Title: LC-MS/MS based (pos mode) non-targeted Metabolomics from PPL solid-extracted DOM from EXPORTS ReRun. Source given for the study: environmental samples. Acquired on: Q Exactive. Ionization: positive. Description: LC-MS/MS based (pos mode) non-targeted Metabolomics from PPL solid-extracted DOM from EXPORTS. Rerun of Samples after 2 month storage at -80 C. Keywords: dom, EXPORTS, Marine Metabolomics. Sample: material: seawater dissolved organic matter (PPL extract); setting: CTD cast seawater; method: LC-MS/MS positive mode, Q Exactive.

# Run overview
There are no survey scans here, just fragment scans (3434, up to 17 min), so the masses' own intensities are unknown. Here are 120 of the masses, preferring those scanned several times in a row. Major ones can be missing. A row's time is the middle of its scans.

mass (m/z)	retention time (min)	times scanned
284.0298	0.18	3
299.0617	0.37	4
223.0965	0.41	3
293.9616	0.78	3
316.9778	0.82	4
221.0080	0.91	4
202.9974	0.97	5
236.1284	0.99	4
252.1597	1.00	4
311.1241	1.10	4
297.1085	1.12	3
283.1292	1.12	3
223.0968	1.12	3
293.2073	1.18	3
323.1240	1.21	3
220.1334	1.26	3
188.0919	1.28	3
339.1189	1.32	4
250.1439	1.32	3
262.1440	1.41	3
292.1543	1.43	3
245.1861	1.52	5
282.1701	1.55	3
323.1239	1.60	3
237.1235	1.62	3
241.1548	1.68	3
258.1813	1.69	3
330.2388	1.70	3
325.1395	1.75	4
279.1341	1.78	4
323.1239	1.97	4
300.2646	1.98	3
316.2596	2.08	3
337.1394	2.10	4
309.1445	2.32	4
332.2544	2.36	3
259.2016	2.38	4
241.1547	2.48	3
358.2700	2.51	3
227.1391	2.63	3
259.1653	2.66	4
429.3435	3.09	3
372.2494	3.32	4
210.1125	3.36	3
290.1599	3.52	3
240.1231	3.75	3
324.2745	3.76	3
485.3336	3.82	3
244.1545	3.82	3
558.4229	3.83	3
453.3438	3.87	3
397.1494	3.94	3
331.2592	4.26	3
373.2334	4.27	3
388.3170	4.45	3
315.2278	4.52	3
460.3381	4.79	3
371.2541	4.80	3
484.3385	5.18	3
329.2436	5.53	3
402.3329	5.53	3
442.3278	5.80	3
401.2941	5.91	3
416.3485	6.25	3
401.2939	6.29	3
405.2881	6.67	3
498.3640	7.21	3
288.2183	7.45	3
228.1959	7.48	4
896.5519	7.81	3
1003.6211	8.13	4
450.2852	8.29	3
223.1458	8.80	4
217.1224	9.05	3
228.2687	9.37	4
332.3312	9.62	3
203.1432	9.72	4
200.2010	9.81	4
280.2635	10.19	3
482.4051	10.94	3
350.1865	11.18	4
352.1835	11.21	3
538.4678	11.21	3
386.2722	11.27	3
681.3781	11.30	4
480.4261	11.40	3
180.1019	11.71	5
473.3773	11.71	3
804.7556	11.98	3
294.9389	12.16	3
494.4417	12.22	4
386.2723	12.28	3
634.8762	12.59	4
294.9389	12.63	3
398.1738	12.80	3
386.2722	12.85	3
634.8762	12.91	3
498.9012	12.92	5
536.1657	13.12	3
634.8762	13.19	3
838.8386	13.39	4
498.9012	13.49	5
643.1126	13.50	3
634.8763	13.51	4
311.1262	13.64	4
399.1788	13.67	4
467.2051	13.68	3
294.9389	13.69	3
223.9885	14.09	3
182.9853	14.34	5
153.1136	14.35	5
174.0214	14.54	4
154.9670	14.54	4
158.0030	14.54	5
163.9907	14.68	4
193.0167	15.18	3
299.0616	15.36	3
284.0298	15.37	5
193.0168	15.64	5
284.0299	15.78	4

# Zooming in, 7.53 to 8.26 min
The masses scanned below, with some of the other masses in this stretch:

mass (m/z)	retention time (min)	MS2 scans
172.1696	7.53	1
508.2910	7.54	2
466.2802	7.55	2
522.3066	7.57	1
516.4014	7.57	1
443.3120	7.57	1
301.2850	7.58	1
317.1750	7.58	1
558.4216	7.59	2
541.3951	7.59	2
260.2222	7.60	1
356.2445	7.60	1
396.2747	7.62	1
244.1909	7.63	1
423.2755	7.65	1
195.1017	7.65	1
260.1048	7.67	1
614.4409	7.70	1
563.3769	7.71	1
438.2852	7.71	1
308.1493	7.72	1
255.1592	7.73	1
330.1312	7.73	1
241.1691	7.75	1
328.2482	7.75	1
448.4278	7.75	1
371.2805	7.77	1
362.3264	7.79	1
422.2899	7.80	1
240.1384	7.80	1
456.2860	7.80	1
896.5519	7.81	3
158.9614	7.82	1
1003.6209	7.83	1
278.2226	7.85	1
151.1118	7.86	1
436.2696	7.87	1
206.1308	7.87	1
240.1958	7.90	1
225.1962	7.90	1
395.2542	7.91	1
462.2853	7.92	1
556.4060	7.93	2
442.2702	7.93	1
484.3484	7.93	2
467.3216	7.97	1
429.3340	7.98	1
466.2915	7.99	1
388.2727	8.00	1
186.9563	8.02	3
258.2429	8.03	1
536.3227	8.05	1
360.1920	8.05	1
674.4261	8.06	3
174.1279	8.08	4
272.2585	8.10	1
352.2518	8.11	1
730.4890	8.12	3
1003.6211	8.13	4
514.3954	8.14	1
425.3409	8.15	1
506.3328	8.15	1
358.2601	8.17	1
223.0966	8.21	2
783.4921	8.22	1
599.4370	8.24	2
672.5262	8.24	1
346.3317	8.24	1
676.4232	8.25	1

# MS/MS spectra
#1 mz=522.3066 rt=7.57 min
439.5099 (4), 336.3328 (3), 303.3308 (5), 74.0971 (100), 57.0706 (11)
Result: Tentatively CCC(C)NC(Cc1ccc(OC(=O)C(C)(C)C)c(OC(=O)C(C)(C)C)c1)(OC(=O)C(C)(C)C)C(=O)O or a related isomer (C28H43NO8, [M+H]+). Class: Carboxylic acids and derivatives. This scan alone may not settle the call.
Chance of each structure for C28H43NO8 [M+H]+: CCC(C)NC(Cc1ccc(OC(=O)C(C)(C)C)c(OC(=O)C(C)(C)C)c1)(OC(=O)C(C)(C)C)C(=O)O: 0.13 | CCC(C)NC(Cc1ccc(OC(=O)C(C)(C)C)c(OC(=O)C(C)(C)C)c1)(OC(=O)C(C)CC)C(=O)O: 0.04 | none of these: 0.83
Annotated peaks: 74.0971 C4H12N+ | 57.0706 C4H9+

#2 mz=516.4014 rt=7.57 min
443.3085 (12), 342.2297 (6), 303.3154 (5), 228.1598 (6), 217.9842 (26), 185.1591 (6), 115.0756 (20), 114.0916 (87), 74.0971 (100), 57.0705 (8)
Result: Low-mass fragments fit 115.0756 C6H11O2+, 114.0916 C6H12NO+, 74.0971 C4H12N+, 57.0705 C4H9+. Formula candidates: C27H54N3O6+, score 0.17.

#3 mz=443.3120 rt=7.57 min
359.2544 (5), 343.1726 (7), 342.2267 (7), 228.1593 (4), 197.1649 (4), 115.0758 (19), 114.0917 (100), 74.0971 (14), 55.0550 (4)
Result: Formula candidates: C23H43N2O6+, score 0.52. If C23H43N2O6+: assigned product ions: 359.2544 C18H35N2O5+, 197.1649 C11H21N2O+, 115.0758 C6H11O2+, 114.0917 C6H12NO+, 74.0971 C4H12N+.

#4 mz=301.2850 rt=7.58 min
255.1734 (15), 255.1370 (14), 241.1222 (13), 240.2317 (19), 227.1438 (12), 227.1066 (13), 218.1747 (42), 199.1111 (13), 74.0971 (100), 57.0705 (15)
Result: Best ion formula, uncertain: C17H37N2O2+.

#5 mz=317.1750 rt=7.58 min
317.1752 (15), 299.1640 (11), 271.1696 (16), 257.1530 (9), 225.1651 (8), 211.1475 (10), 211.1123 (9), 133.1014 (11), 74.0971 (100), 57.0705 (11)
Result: Composition C19H25O4+; not identified further. Some main peaks are unassigned, so the spectrum may be mixed.

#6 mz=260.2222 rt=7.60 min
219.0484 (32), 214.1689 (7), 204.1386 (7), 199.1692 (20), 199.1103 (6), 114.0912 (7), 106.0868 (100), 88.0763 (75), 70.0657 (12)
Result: Likely N,N-bis(2-hydroxyethyl)decanamide, CCCCCCCCCC(=O)N(CCO)CCO (C14H29NO3, [M+H]+). Class: Fatty Acyls.
Chance of each structure for C14H29NO3 [M+H]+: N,N-bis(2-hydroxyethyl)decanamide, CCCCCCCCCC(=O)N(CCO)CCO: 0.75 | none of these: 0.25
Annotated peaks: 199.1692 C12H23O2+ (C2H7NO lost) | 114.0912 C6H12NO+ (C8H18O2 lost) | 106.0868 C4H12NO2+ (C10H18O lost) | 88.0763 C4H10NO+ (C10H20O2 lost) | 70.0657 C4H8N+ (C10H22O3 lost)

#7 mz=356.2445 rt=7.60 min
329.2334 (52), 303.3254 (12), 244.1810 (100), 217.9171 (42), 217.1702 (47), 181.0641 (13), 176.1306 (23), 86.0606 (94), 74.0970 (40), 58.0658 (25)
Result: Neutral losses: HCN to 329.2334. Low-mass fragments fit 86.0606 C4H8NO+, 74.0970 C4H12N+.

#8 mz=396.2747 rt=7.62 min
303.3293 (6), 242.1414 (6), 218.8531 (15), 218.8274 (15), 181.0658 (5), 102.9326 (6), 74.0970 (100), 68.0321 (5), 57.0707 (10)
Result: Composition C22H38NO5+; not identified further. This scan alone may not settle the call.
Annotated peaks: 181.0658 C13H9O+ | 74.0970 C4H12N+ | 57.0707 C4H9+

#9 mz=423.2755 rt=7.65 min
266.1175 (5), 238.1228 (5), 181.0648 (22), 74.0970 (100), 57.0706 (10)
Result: Formula candidates: C25H35N4O2+, score 0.78. The first would be C25H34N4O2 as [M+H]+. If C25H35N4O2+: fragments: 266.1175 C17H16NO2+, 238.1228 C16H16NO+, 181.0648 C13H9O+, 74.0970 C4H12N+, 57.0706 C4H9+.

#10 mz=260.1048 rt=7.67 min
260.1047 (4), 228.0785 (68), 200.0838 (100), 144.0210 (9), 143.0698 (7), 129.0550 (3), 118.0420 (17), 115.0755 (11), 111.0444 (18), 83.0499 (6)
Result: Neutral losses: CH4O to 228.0785, C2H4O2 to 200.0838. Formula candidates: C11H19NO4P+, score 0.70; C12H19ClNO3+, score 0.11. If C11H19NO4P+: assigned product ions: 228.0785 C10H15NO3P+, 83.0499 C5H7O+.

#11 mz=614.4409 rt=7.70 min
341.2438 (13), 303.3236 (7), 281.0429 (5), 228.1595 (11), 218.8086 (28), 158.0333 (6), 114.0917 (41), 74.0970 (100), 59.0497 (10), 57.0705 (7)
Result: Low-mass fragments fit 114.0917 C6H12NO+, 74.0970 C4H12N+, 59.0497 C3H7O+, 57.0705 C4H9+.

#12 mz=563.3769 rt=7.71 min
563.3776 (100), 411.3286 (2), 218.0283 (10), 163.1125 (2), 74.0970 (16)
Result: Composition C27H56NaO10+; not identified further. Another ion of the same compound would help confirm this.

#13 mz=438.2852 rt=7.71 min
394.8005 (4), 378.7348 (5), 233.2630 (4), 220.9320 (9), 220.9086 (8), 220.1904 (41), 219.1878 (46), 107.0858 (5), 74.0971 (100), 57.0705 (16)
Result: Best ion formula, uncertain: C24H40NO6+. This scan alone may not settle the call.
Annotated peaks: 220.1904 C11H26NO3+ | 107.0858 C8H11+ | 74.0971 C4H12N+ | 57.0705 C4H9+

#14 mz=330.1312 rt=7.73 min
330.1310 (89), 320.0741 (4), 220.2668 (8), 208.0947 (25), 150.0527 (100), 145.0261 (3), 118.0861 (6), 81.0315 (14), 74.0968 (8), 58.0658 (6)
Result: Best ion formula, uncertain: C16H21NNaO5+.
Annotated peaks: 330.1310 precursor | 208.0947 C9H15NNaO3+ (C7H6O2 lost) | 150.0527 C6H9NNaO2+ (C10H12O3 lost) | 118.0861 C5H12NO2+ | 81.0315 C3H6NaO+ | 74.0968 C4H12N+ | 58.0658 C3H8N+

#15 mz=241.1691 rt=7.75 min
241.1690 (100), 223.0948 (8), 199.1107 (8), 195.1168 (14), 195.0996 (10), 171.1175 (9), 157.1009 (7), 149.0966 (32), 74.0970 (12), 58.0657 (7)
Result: Low-mass fragments fit 171.1175 C13H15+, 74.0970 C4H12N+, 58.0657 C3H8N+.

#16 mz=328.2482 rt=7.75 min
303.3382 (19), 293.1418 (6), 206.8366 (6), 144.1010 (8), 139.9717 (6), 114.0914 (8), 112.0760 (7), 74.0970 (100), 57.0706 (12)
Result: Composition C18H34NO4+; not identified further.
Annotated peaks: 114.0914 C6H12NO+ | 112.0760 C6H10NO+ | 74.0970 C4H12N+ | 57.0706 C4H9+

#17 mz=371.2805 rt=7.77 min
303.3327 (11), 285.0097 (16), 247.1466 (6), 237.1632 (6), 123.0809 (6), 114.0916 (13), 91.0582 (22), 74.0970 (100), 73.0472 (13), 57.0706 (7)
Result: Low-mass fragments fit 123.0809 C8H11O+, 114.0916 C6H12NO+, 74.0970 C4H12N+. Formula candidates: C22H35N4O+, score 0.12.

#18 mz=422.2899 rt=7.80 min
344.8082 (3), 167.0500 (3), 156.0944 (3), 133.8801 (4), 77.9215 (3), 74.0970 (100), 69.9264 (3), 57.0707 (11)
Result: Best ion formula, uncertain: C24H40NO5+. This scan alone may not settle the call.
Annotated peaks: 74.0970 C4H12N+ | 57.0707 C4H9+

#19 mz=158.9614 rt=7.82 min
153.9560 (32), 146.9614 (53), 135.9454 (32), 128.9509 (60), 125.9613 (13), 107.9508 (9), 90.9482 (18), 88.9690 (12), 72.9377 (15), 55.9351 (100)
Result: Reads as salt cluster ion.

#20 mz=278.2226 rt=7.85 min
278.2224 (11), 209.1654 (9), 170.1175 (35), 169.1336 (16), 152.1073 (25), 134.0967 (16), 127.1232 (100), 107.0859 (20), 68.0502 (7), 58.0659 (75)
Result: Best ion formula, uncertain: C16H28N3O+.
Annotated peaks: 278.2224 precursor | 209.1654 C12H21N2O+ (C4H7N lost) | 169.1336 C9H17N2O+ (C7H11N lost) | 152.1073 C9H14NO+ (C7H14N2 lost) | 134.0967 C9H12N+ (C7H16N2O lost) | 127.1232 C7H15N2+ (C9H13NO lost) | 107.0859 C8H11+ (C8H17N3O lost) | 68.0502 C4H6N+ | 58.0659 C3H8N+

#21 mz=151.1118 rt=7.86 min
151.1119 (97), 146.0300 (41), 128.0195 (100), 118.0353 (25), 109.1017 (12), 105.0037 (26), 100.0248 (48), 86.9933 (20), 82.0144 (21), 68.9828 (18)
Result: Composition C10H15O+; not identified further. Some main peaks are unassigned, so the spectrum may be mixed.

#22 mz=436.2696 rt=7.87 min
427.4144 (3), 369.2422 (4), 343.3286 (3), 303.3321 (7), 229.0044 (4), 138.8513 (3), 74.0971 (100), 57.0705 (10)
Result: Best ion formula, uncertain: C24H38NO6+. This scan alone may not settle the call.
Annotated peaks: 74.0971 C4H12N+ | 57.0705 C4H9+

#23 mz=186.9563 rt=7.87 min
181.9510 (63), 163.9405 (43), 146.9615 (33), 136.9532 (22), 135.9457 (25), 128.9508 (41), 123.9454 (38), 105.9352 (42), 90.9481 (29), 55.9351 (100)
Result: Reads as inorganic or metal-containing ion.

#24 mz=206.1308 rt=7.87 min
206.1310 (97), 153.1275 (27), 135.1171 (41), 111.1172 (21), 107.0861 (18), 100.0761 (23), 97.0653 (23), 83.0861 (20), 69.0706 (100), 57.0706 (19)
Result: Low-mass fragments fit 153.1275 C10H17O+, 135.1171 C10H15+, 111.1172 C8H15+, 107.0861 C8H11+, 100.0761 C5H10NO+, 97.0653 C6H9O+, 83.0861 C6H11+, 69.0706 C5H9+.

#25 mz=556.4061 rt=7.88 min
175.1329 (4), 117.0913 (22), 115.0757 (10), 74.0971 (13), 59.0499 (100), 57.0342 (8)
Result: Low-mass fragments fit 117.0913 C6H13O2+, 115.0757 C6H11O2+, 74.0971 C4H12N+.

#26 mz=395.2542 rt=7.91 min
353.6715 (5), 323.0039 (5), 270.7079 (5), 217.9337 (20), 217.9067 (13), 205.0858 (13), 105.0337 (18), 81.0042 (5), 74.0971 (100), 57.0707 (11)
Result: Best ion formula, uncertain: C21H35N2O5+.
Annotated peaks: 205.0858 C12H13O3+ (C9H22N2O2 lost) | 105.0337 C7H5O+ | 74.0971 C4H12N+ | 57.0707 C4H9+

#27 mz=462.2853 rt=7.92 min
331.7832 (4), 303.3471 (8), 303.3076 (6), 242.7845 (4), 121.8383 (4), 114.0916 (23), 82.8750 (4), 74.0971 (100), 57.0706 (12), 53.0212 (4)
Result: Best ion formula, uncertain: C26H40NO6+. Another ion of the same compound would help confirm this.
Annotated peaks: 114.0916 C6H12NO+ | 74.0971 C4H12N+ | 57.0706 C4H9+

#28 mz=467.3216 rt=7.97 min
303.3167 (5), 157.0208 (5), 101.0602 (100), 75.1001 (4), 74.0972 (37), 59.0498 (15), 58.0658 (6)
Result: Low-mass fragments fit 101.0602 C5H9O2+, 59.0498 C3H7O+, 58.0658 C3H8N+.

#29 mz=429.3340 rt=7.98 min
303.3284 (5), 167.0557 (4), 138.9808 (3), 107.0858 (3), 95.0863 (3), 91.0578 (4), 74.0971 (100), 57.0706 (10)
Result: Low-mass fragments fit 74.0971 C4H12N+.

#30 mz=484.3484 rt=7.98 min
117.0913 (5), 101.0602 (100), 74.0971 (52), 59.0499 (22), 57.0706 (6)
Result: Formula candidates: C23H50NO9+, score 0.66. If C23H50NO9+: assigned product ions: 117.0913 C6H13O2+, 101.0602 C5H9O2+, 59.0499 C3H7O+, 57.0706 C4H9+.

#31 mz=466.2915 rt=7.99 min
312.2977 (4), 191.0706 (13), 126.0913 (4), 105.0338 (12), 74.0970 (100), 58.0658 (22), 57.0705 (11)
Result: Formula candidates: C24H40N3O6+, score 0.57. The first would be C24H39N3O6 as [M+H]+. If C24H40N3O6+: assigned product ions: 191.0706 C11H11O3+, 105.0338 C7H5O+, 74.0970 C4H12N+, 58.0658 C3H8N+, 57.0705 C4H9+.

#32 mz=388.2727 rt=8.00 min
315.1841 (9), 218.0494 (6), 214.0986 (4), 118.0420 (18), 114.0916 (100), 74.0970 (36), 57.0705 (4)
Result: Low-mass fragments fit 114.0916 C6H12NO+, 74.0970 C4H12N+.

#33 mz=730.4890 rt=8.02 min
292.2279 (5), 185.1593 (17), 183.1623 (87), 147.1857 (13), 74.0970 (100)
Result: Formula candidates: C42H68NO9+, score 0.64. The first would be C42H67NO9 as [M+H]+. If C42H68NO9+: peaks explained: 292.2279 C18H30NO2+, 74.0970 C4H12N+.

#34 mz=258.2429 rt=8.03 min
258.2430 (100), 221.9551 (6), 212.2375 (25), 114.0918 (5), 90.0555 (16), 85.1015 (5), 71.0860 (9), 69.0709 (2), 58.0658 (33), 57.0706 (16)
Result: Ion C15H32NO2+, likely [M+H]+ of C15H31NO2; structure open.
Chance of each structure for C15H31NO2 [M+H]+: N-Dodecylsarcosinate, CCCCCCCCCCCCN(C)CC(=O)O: 0.33 | none of these: 0.67
Annotated peaks: 258.2430 precursor | 212.2375 C14H30N+ (CH2O2 lost) | 114.0918 C6H12NO+ (C9H20O lost) | 90.0555 C3H8NO2+ (C12H24 lost) | 85.1015 C6H13+ (C9H19NO2 lost) | 71.0860 C5H11+ (C10H21NO2 lost) | 69.0709 C5H9+ (C10H23NO2 lost) | 58.0658 C3H8N+ | 57.0706 C4H9+

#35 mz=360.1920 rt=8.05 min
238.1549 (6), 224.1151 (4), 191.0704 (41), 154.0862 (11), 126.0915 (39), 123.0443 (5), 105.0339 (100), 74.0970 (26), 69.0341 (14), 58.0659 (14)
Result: Best ion formula, uncertain: C19H26N3O4+.
Annotated peaks: 238.1549 C12H20N3O2+ (C7H6O2 lost) | 191.0704 C11H11O3+ (C8H15N3O lost) | 154.0862 C8H12NO2+ | 126.0915 C7H12NO+ | 123.0443 C7H7O2+ | 105.0339 C7H5O+ | 74.0970 C4H12N+ | 69.0341 C4H5O+ | 58.0659 C3H8N+

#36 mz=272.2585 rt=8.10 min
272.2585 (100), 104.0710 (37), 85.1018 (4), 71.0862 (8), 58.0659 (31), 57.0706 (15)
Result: Likely 2-(Dodecyldimethylammonio)acetate, CCCCCCCCCCCC[N+](C)(C)CC(=O)[O-] or a close isomer (C16H33NO2, [M+H]+). Class: Carboxylic acids and derivatives.
Annotated peaks: 272.2585 precursor | 104.0710 C4H10NO2+ (C12H24 lost) | 85.1018 C6H13+ (C10H21NO2 lost) | 71.0862 C5H11+ | 58.0659 C3H8N+ | 57.0706 C4H9+

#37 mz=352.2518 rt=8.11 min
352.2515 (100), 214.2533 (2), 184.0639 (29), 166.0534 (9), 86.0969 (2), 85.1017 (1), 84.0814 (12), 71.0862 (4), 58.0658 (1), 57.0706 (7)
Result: Composition C17H38NO4S+; not identified further.
Annotated peaks: 352.2515 precursor | 214.2533 C14H32N+ (C3H6O4S lost) | 184.0639 C5H14NO4S+ (C12H24 lost) | 166.0534 C5H12NO3S+ (C12H26O lost) | 86.0969 C5H12N+ | 85.1017 C6H13+ | 84.0814 C5H10N+ | 71.0862 C5H11+ | 58.0658 C3H8N+ | 57.0706 C4H9+

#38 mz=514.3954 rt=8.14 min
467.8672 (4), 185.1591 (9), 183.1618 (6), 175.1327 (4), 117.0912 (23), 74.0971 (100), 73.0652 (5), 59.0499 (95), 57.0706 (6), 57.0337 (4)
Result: Low-mass fragments fit 117.0912 C6H13O2+, 74.0971 C4H12N+, 73.0652 C4H9O+.

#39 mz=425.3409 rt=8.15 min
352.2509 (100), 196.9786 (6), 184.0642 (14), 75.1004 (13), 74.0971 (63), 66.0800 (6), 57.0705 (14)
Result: Low-mass fragments fit 74.0971 C4H12N+, 57.0705 C4H9+.

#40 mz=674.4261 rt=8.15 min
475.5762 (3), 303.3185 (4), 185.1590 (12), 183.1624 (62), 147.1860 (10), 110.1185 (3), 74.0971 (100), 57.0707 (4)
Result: Low-mass fragments fit 74.0971 C4H12N+. Formula candidates: C38H60NO9+, score 0.46.

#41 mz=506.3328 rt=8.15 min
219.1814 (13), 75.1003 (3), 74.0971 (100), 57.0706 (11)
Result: Low-mass fragments fit 74.0971 C4H12N+. Formula candidates: C25H48NO9+, score 0.24.

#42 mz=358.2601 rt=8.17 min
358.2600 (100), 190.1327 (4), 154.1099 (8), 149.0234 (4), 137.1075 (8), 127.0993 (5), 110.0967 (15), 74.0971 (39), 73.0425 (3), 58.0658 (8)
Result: Low-mass fragments fit 149.0234 C8H5O3+, 137.1075 C8H13N2+, 110.0967 C7H12N+, 74.0971 C4H12N+, 58.0658 C3H8N+. Formula candidates: C20H32N5O+, score 0.18.

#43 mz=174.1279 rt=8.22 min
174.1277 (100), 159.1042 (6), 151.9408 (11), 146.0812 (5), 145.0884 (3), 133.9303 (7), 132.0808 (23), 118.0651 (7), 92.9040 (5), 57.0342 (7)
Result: Likely 2,2,4-Trimethyl-1,2-dihydroquinoline, CC1=CC(C)(C)Nc2ccccc21 (C12H15N, [M+H]+).
Chance of each structure for C12H15N [M+H]+: 2,2,4-Trimethyl-1,2-dihydroquinoline, CC1=CC(C)(C)Nc2ccccc21: 0.79 | none of these: 0.21
Annotated peaks: 174.1277 precursor | 159.1042 C11H13N+• | 145.0884 C10H11N+• | 132.0808 C9H10N+ (C3H6 lost) | 118.0651 C8H8N+ (C4H8 lost)

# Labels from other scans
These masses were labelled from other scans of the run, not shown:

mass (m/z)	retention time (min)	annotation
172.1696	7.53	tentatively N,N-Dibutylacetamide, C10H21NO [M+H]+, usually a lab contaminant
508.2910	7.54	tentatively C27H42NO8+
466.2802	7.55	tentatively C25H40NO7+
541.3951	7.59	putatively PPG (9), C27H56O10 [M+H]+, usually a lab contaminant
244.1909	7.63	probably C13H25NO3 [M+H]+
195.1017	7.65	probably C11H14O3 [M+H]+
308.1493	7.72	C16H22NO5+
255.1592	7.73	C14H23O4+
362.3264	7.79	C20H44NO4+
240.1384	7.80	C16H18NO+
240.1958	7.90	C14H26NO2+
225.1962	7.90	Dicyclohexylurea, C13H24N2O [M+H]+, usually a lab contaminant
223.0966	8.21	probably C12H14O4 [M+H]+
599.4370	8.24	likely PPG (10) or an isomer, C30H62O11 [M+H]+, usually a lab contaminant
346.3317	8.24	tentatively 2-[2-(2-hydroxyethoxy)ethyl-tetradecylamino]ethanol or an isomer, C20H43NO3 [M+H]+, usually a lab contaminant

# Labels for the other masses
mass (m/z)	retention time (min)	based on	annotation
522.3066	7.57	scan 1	tentatively CCC(C)NC(Cc1ccc(OC(=O)C(C)(C)C)c(OC(=O)C(C)(C)C)c1)(OC(=O)C(C)(C)C)C(=O)O or an isomer, C28H43NO8 [M+H]+
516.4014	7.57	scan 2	unknown
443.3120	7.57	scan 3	unknown
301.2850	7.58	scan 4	tentatively C17H37N2O2+
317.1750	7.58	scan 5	probably C19H25O4+ (the spectrum may be mixed)
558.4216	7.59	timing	probably [M+NH4]+ of the molecule that gives 541.3951 (putatively PPG (9)), usually a lab contaminant
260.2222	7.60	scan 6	likely N,N-bis(2-hydroxyethyl)decanamide, C14H29NO3 [M+H]+, usually a lab contaminant
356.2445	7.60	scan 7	unknown
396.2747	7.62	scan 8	probably C22H38NO5+
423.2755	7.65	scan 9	unknown
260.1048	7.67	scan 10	unknown
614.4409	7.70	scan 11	unknown
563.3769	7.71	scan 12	probably C27H56NaO10+
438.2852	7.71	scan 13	tentatively C24H40NO6+
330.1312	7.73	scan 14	tentatively C16H21NNaO5+
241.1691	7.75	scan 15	unknown
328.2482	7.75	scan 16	C18H34NO4+
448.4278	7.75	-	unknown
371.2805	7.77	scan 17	unknown
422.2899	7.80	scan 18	tentatively C24H40NO5+
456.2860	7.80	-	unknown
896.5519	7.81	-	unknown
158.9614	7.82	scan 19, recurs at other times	probably a salt cluster ion (perhaps background, or a peak's tail)
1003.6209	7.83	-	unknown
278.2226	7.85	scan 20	tentatively C16H28N3O+
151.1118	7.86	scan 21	probably C10H15O+ (the spectrum may be mixed)
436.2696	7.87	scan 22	tentatively C24H38NO6+
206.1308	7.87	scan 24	unknown
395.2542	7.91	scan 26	tentatively C21H35N2O5+
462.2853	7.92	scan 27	tentatively C26H40NO6+
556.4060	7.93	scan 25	unknown
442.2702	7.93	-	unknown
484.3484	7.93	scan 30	unknown
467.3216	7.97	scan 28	unknown
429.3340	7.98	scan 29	unknown
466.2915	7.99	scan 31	unknown
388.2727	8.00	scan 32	unknown
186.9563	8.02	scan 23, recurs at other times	probably an inorganic or metal-containing ion (perhaps background, or a peak's tail)
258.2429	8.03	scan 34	probably C15H31NO2 [M+H]+
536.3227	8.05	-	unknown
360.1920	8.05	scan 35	tentatively C19H26N3O4+
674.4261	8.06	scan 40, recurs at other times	unknown (perhaps background, or a peak's tail)
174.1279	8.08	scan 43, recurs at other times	likely 2,2,4-Trimethyl-1,2-dihydroquinoline, C12H15N [M+H]+, usually a lab contaminant (perhaps background, or a peak's tail)
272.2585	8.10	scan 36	likely 2-(Dodecyldimethylammonio)acetate or an isomer, C16H33NO2 [M+H]+, usually a lab contaminant
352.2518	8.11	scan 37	C17H38NO4S+
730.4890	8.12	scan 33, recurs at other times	unknown (perhaps background, or a peak's tail)
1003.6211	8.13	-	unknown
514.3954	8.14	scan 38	unknown
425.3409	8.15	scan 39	unknown
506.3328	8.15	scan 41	unknown
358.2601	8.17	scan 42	unknown
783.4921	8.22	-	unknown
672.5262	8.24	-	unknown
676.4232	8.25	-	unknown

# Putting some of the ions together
- At 7.59 min, 2 masses probably come from one molecule, putatively PPG (9) (C27H56O10), usually a lab contaminant: 541.3951 [M+H]+ and 558.4216 [M+NH4]+.